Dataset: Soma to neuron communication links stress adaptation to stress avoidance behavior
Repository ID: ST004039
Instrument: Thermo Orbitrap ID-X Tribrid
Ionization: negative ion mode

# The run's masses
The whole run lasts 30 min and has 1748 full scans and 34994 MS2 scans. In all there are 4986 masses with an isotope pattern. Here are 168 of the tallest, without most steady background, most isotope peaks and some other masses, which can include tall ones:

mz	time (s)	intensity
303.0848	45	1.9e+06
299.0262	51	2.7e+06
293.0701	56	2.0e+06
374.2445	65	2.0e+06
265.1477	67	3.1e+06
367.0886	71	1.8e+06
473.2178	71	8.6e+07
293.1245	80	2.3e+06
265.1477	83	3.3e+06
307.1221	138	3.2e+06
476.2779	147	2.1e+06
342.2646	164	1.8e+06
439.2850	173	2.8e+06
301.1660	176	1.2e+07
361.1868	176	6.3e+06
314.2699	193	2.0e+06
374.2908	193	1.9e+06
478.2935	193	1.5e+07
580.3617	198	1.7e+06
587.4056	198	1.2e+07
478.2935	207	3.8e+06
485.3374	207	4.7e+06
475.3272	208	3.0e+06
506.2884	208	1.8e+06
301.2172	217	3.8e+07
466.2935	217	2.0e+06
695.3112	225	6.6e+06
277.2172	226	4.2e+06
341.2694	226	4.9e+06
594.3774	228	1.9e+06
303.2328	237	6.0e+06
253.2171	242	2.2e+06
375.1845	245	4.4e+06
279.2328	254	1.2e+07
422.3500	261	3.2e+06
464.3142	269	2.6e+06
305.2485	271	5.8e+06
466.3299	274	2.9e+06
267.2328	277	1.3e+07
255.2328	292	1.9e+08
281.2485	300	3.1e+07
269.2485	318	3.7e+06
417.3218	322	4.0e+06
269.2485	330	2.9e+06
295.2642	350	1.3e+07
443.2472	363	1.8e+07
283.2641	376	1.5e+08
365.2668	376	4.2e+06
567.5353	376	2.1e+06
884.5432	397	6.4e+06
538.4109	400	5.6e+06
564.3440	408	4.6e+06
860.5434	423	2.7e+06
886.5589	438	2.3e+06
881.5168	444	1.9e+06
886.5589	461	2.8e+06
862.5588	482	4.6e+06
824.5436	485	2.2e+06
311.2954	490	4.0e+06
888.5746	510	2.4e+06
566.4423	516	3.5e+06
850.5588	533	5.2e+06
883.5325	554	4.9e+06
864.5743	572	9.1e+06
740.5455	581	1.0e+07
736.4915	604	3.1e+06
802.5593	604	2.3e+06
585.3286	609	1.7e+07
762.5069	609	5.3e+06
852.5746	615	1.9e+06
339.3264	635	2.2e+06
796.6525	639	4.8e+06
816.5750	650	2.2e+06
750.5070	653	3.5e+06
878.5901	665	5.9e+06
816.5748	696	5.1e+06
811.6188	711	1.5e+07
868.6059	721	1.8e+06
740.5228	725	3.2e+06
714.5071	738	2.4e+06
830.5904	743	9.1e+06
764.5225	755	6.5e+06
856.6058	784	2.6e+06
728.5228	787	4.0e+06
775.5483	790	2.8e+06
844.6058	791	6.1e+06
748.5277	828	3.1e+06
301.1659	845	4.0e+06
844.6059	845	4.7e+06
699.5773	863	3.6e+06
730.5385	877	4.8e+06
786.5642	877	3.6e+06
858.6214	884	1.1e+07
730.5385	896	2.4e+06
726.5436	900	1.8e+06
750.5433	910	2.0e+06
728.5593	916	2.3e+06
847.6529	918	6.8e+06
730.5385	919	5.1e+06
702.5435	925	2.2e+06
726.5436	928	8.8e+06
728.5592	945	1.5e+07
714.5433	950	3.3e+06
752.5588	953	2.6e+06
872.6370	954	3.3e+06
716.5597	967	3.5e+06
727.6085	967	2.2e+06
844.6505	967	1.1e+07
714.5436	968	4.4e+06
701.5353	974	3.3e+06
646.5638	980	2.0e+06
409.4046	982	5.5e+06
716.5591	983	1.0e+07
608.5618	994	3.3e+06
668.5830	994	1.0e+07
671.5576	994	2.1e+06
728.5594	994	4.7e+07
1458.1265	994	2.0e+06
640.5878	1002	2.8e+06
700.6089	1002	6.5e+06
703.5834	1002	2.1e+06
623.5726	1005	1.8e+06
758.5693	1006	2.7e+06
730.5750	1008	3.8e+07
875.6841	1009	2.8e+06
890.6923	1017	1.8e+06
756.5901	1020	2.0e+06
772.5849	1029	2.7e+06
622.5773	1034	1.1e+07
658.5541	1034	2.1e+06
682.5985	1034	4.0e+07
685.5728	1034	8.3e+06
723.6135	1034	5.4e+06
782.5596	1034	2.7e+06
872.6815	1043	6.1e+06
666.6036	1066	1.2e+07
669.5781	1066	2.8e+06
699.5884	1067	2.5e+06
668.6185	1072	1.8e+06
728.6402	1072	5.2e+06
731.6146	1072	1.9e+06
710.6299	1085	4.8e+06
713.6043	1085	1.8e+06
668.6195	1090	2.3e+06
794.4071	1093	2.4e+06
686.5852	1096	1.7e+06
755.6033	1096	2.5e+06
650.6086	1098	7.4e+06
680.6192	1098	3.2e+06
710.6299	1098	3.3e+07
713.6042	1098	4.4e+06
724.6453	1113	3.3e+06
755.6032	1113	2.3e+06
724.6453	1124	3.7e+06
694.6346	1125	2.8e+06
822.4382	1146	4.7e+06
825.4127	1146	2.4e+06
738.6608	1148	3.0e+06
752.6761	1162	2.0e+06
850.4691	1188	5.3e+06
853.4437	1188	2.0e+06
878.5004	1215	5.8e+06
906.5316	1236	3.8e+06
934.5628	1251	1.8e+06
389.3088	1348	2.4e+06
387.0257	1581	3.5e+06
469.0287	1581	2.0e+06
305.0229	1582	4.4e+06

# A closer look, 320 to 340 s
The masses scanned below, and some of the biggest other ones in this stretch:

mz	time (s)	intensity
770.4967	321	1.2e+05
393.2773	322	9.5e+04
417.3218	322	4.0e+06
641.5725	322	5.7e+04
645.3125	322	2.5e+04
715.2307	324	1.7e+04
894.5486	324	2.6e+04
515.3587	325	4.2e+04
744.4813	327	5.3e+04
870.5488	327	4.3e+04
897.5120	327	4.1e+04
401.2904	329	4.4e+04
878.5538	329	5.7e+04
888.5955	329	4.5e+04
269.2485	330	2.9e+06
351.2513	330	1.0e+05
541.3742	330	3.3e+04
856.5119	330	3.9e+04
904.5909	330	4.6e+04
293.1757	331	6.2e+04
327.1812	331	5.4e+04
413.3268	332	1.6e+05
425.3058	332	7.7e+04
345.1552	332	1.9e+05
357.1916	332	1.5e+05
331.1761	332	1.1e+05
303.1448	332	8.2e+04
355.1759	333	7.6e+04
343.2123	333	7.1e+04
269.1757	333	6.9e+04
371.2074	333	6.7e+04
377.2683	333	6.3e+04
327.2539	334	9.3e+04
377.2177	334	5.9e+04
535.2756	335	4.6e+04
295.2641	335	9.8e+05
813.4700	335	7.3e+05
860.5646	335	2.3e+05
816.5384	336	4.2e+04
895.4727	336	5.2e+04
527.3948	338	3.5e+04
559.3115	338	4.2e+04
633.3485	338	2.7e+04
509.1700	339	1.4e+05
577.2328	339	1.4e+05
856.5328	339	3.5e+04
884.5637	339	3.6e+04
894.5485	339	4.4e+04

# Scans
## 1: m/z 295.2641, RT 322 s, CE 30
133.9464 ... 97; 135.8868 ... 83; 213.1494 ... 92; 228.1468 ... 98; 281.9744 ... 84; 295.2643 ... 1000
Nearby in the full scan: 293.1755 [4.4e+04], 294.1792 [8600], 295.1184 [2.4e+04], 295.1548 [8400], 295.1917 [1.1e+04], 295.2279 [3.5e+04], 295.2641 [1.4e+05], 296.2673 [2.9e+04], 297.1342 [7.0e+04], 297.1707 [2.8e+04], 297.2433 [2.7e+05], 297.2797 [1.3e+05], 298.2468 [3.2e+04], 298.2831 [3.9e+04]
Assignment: Best ion formula, uncertain: C19H35O2-. This scan alone may not settle the call.

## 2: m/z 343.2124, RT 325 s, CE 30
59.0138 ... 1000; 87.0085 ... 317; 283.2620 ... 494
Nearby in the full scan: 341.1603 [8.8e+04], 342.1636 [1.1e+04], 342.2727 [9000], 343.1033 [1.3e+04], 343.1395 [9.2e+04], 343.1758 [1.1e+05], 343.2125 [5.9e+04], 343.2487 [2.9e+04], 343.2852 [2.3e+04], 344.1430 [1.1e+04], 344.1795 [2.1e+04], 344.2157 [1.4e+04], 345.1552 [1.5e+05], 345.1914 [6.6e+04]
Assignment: The ion is C18H31O6-.
Assigned peaks:
  m/z 87.0085 C3H3O3-
  m/z 59.0138 C2H3O2-

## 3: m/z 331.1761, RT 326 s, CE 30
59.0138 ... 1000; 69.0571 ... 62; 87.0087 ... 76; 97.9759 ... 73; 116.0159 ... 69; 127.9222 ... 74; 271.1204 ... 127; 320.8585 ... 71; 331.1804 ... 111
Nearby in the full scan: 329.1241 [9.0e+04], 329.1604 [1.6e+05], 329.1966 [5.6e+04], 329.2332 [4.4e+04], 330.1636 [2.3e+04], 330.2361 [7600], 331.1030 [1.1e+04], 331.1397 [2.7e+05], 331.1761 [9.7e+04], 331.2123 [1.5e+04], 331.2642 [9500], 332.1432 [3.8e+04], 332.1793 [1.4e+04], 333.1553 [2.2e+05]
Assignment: Best ion formula, uncertain: C16H27O7-. This scan alone may not settle the call. The spectrum may be mixed.
Assigned peaks:
  m/z 87.0087 C3H3O3-
  m/z 59.0138 C2H3O2-

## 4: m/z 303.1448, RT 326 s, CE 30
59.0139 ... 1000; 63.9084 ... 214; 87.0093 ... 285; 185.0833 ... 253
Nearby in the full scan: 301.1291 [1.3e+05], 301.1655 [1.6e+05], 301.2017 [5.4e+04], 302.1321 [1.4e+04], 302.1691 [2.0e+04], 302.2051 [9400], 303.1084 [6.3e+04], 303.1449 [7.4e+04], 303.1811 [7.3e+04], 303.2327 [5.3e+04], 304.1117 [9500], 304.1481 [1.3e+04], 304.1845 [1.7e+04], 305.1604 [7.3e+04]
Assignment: Best ion formula, uncertain: C14H23O7-. The spectrum may be mixed.
Assigned peaks:
  m/z 87.0093 C3H3O3-
  m/z 59.0139 C2H3O2-

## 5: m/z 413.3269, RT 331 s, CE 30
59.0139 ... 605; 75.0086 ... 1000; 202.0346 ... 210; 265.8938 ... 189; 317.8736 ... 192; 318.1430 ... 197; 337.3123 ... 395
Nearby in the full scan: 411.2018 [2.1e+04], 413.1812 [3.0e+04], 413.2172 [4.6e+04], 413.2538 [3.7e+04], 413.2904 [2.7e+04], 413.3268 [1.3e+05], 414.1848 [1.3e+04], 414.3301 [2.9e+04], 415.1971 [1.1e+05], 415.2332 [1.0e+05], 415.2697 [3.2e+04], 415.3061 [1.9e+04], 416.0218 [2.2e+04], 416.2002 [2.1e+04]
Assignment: Best ion formula, uncertain: C24H45O5-. The spectrum may be mixed.
Assigned peaks:
  m/z 75.0086 C2H3O3-
  m/z 59.0139 C2H3O2-

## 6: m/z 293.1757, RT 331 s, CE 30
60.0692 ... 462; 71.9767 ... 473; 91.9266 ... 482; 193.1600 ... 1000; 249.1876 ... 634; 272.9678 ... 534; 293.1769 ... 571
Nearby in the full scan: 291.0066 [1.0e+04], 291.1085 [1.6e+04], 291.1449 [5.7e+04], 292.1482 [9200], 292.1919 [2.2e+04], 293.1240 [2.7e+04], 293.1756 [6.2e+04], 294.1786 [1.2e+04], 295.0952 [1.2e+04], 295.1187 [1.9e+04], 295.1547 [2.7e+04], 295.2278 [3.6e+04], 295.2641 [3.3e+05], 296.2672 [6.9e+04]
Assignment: Best ion formula, uncertain: C17H25O4-.

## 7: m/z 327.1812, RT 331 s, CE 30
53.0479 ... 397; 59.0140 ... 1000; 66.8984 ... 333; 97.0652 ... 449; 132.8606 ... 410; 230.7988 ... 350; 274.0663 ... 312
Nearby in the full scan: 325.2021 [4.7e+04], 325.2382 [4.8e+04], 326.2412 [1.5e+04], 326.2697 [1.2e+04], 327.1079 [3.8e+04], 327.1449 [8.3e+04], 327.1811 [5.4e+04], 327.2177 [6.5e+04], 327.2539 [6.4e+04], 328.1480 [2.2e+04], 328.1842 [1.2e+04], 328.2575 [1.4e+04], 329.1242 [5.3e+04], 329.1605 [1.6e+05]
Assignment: Best ion formula, uncertain: C17H27O6-. The spectrum may be mixed.

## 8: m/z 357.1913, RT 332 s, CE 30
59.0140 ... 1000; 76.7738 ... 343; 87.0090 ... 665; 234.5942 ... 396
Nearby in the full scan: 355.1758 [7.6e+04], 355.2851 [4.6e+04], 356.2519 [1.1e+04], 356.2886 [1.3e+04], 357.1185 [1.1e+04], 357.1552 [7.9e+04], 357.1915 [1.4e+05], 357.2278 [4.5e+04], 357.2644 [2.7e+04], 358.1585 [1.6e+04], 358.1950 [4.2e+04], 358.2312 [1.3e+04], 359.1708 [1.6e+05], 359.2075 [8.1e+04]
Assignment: The ion is C18H29O7-. The spectrum may be mixed.
Assigned peaks:
  m/z 87.0090 C3H3O3-
  m/z 59.0140 C2H3O2-

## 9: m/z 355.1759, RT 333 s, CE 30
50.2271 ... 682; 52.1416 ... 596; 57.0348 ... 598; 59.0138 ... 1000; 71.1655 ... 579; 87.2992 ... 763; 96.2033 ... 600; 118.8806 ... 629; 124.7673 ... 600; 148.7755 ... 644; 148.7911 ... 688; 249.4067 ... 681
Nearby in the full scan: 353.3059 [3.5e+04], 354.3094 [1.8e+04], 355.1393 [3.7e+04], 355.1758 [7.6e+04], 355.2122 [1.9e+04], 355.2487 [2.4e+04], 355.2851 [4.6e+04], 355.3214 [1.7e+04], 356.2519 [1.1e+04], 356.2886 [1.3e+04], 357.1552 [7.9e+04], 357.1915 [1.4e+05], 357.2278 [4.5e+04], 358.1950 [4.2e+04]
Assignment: Best ion formula, uncertain: C18H27O7-. Some main peaks are unassigned, so the spectrum may be mixed. The spectrum may be mixed.

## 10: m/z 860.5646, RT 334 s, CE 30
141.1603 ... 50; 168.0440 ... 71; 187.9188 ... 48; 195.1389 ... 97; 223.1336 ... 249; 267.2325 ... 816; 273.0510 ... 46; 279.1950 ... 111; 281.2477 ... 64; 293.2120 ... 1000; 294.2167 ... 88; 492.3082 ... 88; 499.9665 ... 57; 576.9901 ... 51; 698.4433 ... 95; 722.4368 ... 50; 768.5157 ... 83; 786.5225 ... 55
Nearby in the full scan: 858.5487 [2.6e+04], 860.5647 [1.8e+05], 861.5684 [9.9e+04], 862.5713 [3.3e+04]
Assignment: A weak lead: PC 36:3;O2, C44H82NO10P, [M+HCOO]-.
Assigned peaks:
  m/z 492.3082 C24H47NO7P-
  m/z 293.2120 C18H29O3-
  m/z 281.2477 C18H33O2-
  m/z 267.2325 C17H31O2-
  m/z 223.1336 C13H19O3-
  m/z 195.1389 C12H19O2-
  m/z 168.0440 C4H11NO4P-

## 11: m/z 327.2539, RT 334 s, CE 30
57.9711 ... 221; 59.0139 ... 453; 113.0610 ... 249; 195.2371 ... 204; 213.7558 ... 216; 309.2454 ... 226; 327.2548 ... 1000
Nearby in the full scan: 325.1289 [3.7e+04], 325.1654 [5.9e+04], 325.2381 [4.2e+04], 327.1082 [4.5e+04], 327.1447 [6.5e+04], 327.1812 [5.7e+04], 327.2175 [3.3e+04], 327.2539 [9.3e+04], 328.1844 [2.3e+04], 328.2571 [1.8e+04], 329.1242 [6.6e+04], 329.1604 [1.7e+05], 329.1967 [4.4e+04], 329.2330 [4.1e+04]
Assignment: The ion is C19H35O4-. This scan alone may not settle the call. The spectrum may be mixed.

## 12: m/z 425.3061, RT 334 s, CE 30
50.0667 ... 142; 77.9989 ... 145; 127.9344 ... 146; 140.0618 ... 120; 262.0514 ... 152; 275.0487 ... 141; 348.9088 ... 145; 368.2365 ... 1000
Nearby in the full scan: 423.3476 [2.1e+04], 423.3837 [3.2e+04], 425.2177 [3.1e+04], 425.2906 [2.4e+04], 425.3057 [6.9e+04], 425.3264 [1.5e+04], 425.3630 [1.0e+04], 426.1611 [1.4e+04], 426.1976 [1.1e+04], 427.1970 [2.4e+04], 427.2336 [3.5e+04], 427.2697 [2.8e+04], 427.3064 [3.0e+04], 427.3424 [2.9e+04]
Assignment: Likely formula C28H42O3 ([M-H]-, ion C28H41O3-). This scan alone may not settle the call. The spectrum may be mixed.
Structure candidates for C28H42O3 [M-H]-, most likely first:
  8% CC(C)(C)c1cc(O)cc(C(C)(C)C)c1Oc1c(C(C)(C)C)cc(O)cc1C(C)(C)C
  6% CC(C)(C)c1cc(Oc2cc(C(C)(C)C)c(O)c(C(C)(C)C)c2)cc(C(C)(C)C)c1O
  3% CC(C)(C)c1cc(Oc2cc(C(C)(C)C)c(O)cc2C(C)(C)C)c(C(C)(C)C)cc1O
  3% 3,5-dibutyl-4-(2,6-dibutyl-4-hydroxyphenoxy)phenol, CCCCc1cc(O)cc(CCCC)c1Oc1c(CCCC)cc(O)cc1CCCC
  80% other
Assigned peaks:
  m/z 368.2365 C24H32O3-•

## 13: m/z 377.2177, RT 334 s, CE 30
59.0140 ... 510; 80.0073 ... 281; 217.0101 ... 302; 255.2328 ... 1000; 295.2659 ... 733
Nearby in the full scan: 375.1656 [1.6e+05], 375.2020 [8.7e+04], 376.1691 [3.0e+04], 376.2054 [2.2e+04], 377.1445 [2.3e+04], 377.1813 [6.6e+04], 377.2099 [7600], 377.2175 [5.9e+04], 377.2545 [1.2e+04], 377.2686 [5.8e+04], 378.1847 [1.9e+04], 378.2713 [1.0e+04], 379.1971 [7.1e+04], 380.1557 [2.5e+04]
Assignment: Best ion formula, uncertain: C18H33O8-. This scan alone may not settle the call. The spectrum may be mixed.
Assigned peaks:
  m/z 255.2328 C16H31O2-
  m/z 59.0140 C2H3O2-

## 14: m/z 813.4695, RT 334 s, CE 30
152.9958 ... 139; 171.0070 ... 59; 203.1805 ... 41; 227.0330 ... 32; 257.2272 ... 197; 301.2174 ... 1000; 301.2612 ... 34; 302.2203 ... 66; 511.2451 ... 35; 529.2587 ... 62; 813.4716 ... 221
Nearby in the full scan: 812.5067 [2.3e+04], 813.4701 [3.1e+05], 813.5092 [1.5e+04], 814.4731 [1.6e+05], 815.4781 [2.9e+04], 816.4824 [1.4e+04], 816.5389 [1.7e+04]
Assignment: Level 3: PG 20:5_20:5 | C46H71O10P | [M-H]-.
Assigned peaks:
  m/z 813.4716 precursor
  m/z 529.2587 C26H42O9P-
  m/z 301.2174 C20H29O2-
  m/z 257.2272 C19H29-
  m/z 203.1805 C15H23-
  m/z 171.0070 C3H8O6P-
  m/z 152.9958 C3H6O5P-

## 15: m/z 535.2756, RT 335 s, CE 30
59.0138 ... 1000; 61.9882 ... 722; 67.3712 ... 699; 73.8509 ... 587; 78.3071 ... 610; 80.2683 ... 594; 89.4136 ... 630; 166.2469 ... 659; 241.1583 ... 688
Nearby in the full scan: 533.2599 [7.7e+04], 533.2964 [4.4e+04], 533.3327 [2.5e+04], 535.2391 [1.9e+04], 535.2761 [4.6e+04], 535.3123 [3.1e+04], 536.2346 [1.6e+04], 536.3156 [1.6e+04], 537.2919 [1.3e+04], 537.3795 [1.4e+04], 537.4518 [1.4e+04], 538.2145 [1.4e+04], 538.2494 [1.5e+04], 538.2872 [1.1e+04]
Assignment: Best ion formula, uncertain: C25H43O12-. Another ion of the same compound would help confirm this. Some main peaks are unassigned, so the spectrum may be mixed. The spectrum may be mixed.

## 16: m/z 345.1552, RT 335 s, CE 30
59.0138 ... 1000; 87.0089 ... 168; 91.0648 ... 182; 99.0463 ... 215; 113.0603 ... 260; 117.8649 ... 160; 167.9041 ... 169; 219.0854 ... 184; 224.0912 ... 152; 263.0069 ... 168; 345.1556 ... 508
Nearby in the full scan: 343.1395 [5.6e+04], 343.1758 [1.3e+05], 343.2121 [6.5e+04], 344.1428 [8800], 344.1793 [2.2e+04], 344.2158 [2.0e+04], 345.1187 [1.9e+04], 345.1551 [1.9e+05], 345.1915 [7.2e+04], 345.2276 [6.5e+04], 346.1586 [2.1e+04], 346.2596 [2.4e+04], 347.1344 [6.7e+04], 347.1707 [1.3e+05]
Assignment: The ion is C16H25O8-. This scan alone may not settle the call.
Assigned peaks:
  m/z 345.1556 precursor
  m/z 113.0603 C6H9O2-
  m/z 87.0089 C3H3O3-
  m/z 59.0138 C2H3O2-

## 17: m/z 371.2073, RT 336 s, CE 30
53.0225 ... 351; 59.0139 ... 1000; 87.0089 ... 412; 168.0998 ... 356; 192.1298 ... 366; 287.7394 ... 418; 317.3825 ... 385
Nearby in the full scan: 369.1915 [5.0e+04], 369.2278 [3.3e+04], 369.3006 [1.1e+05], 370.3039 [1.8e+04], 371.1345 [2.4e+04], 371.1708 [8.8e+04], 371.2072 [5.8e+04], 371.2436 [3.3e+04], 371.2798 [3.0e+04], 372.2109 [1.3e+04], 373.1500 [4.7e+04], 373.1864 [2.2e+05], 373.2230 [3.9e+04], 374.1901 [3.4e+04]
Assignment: The ion is C19H31O7-. This scan alone may not settle the call. Some main peaks are unassigned, so the spectrum may be mixed. The spectrum may be mixed.

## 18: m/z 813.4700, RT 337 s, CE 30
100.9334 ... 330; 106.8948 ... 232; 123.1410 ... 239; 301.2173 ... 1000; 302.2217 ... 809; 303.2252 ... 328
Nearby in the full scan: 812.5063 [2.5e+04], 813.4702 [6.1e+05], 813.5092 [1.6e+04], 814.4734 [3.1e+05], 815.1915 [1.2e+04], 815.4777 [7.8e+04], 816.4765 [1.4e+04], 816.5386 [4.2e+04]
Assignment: Best ion formula, uncertain: C46H70O10P-. This scan alone may not settle the call. Some main peaks are unassigned, so the spectrum may be mixed.

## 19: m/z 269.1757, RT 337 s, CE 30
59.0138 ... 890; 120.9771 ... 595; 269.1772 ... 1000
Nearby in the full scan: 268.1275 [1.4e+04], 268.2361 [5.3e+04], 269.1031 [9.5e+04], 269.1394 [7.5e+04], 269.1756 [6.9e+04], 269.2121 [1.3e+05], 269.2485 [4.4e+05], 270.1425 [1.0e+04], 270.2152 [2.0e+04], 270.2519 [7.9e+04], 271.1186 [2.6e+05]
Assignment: Best ion formula, uncertain: C15H25O4-. This scan alone may not settle the call. The spectrum may be mixed.
Assigned peaks:
  m/z 269.1772 precursor
  m/z 59.0138 C2H3O2-

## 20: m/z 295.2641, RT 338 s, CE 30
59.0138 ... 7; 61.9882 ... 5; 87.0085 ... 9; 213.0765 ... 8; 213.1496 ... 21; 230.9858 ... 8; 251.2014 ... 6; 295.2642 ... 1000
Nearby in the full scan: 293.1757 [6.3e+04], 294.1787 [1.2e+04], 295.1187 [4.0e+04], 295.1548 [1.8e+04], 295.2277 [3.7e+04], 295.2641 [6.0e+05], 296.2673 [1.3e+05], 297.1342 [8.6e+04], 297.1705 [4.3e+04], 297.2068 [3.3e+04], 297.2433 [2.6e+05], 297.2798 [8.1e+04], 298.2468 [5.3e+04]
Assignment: The ion is C19H35O2-.

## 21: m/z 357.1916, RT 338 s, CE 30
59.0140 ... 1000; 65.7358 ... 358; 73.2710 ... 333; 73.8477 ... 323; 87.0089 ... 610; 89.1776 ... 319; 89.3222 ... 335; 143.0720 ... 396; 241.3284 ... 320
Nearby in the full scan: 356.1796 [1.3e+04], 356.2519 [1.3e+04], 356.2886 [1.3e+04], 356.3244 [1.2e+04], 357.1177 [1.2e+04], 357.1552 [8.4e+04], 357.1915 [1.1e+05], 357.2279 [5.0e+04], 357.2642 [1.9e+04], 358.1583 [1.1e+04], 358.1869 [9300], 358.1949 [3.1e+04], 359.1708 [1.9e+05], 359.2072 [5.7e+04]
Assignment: The ion is C18H29O7-. The spectrum may be mixed.
Assigned peaks:
  m/z 143.0720 C7H11O3-
  m/z 87.0089 C3H3O3-
  m/z 59.0140 C2H3O2-

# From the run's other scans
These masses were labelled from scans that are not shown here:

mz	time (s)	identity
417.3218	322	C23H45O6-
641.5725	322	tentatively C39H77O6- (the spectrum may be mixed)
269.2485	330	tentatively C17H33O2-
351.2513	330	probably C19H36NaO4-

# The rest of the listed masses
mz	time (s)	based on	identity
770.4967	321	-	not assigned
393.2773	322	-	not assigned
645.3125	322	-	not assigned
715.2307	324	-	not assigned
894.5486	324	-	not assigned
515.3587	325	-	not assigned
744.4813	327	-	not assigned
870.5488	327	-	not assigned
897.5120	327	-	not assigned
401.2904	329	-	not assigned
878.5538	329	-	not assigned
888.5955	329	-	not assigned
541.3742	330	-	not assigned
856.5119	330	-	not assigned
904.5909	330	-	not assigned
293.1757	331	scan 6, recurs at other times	tentatively C17H25O4- (perhaps background, or a peak's tail)
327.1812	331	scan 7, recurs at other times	tentatively C17H27O6- (the spectrum may be mixed) (perhaps background, or a peak's tail)
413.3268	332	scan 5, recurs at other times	tentatively C24H45O5- (the spectrum may be mixed) (perhaps background, or a peak's tail)
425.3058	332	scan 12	probably C28H42O3 [M-H]- (the spectrum may be mixed)
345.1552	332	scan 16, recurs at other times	probably C16H25O8- (perhaps background, or a peak's tail)
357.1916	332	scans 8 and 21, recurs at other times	C18H29O7- (the spectrum may be mixed) (perhaps background, or a peak's tail)
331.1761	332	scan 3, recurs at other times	tentatively C16H27O7- (the spectrum may be mixed) (perhaps background, or a peak's tail)
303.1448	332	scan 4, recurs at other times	tentatively C14H23O7- (the spectrum may be mixed) (perhaps background, or a peak's tail)
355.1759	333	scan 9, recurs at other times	tentatively C18H27O7- (the spectrum may be mixed) (perhaps background, or a peak's tail)
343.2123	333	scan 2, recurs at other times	C18H31O6- (perhaps background, or a peak's tail)
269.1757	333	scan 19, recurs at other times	tentatively C15H25O4- (the spectrum may be mixed) (perhaps background, or a peak's tail)
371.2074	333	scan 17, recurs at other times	probably C19H31O7- (the spectrum may be mixed) (perhaps background, or a peak's tail)
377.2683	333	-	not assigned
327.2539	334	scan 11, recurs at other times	probably C19H35O4- (the spectrum may be mixed) (perhaps background, or a peak's tail)
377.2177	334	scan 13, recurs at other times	tentatively C18H33O8- (the spectrum may be mixed) (perhaps background, or a peak's tail)
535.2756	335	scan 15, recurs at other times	tentatively C25H43O12- (the spectrum may be mixed) (perhaps background, or a peak's tail)
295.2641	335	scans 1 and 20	tentatively C19H35O2-
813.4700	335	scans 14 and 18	PG 20:5_20:5 or its isomer BMP, C46H71O10P [M-H]-
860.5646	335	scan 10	tentatively PC 36:3;O2, C44H82NO10P [M+HCOO]-
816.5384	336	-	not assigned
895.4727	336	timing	probably [M-H+CH3COONa]- of the molecule that gives 813.4700 (PG 20:5_20:5 or its isomer BMP)
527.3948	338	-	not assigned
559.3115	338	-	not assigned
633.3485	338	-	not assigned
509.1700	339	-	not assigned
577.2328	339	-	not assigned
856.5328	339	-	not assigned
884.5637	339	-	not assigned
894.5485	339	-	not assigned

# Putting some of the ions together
- At 335 s, 2 masses probably come from one molecule, PG 20:5_20:5 or its isomer BMP (C46H71O10P): 813.4700 [M-H]- and 895.4727 [M-H+CH3COONa]-.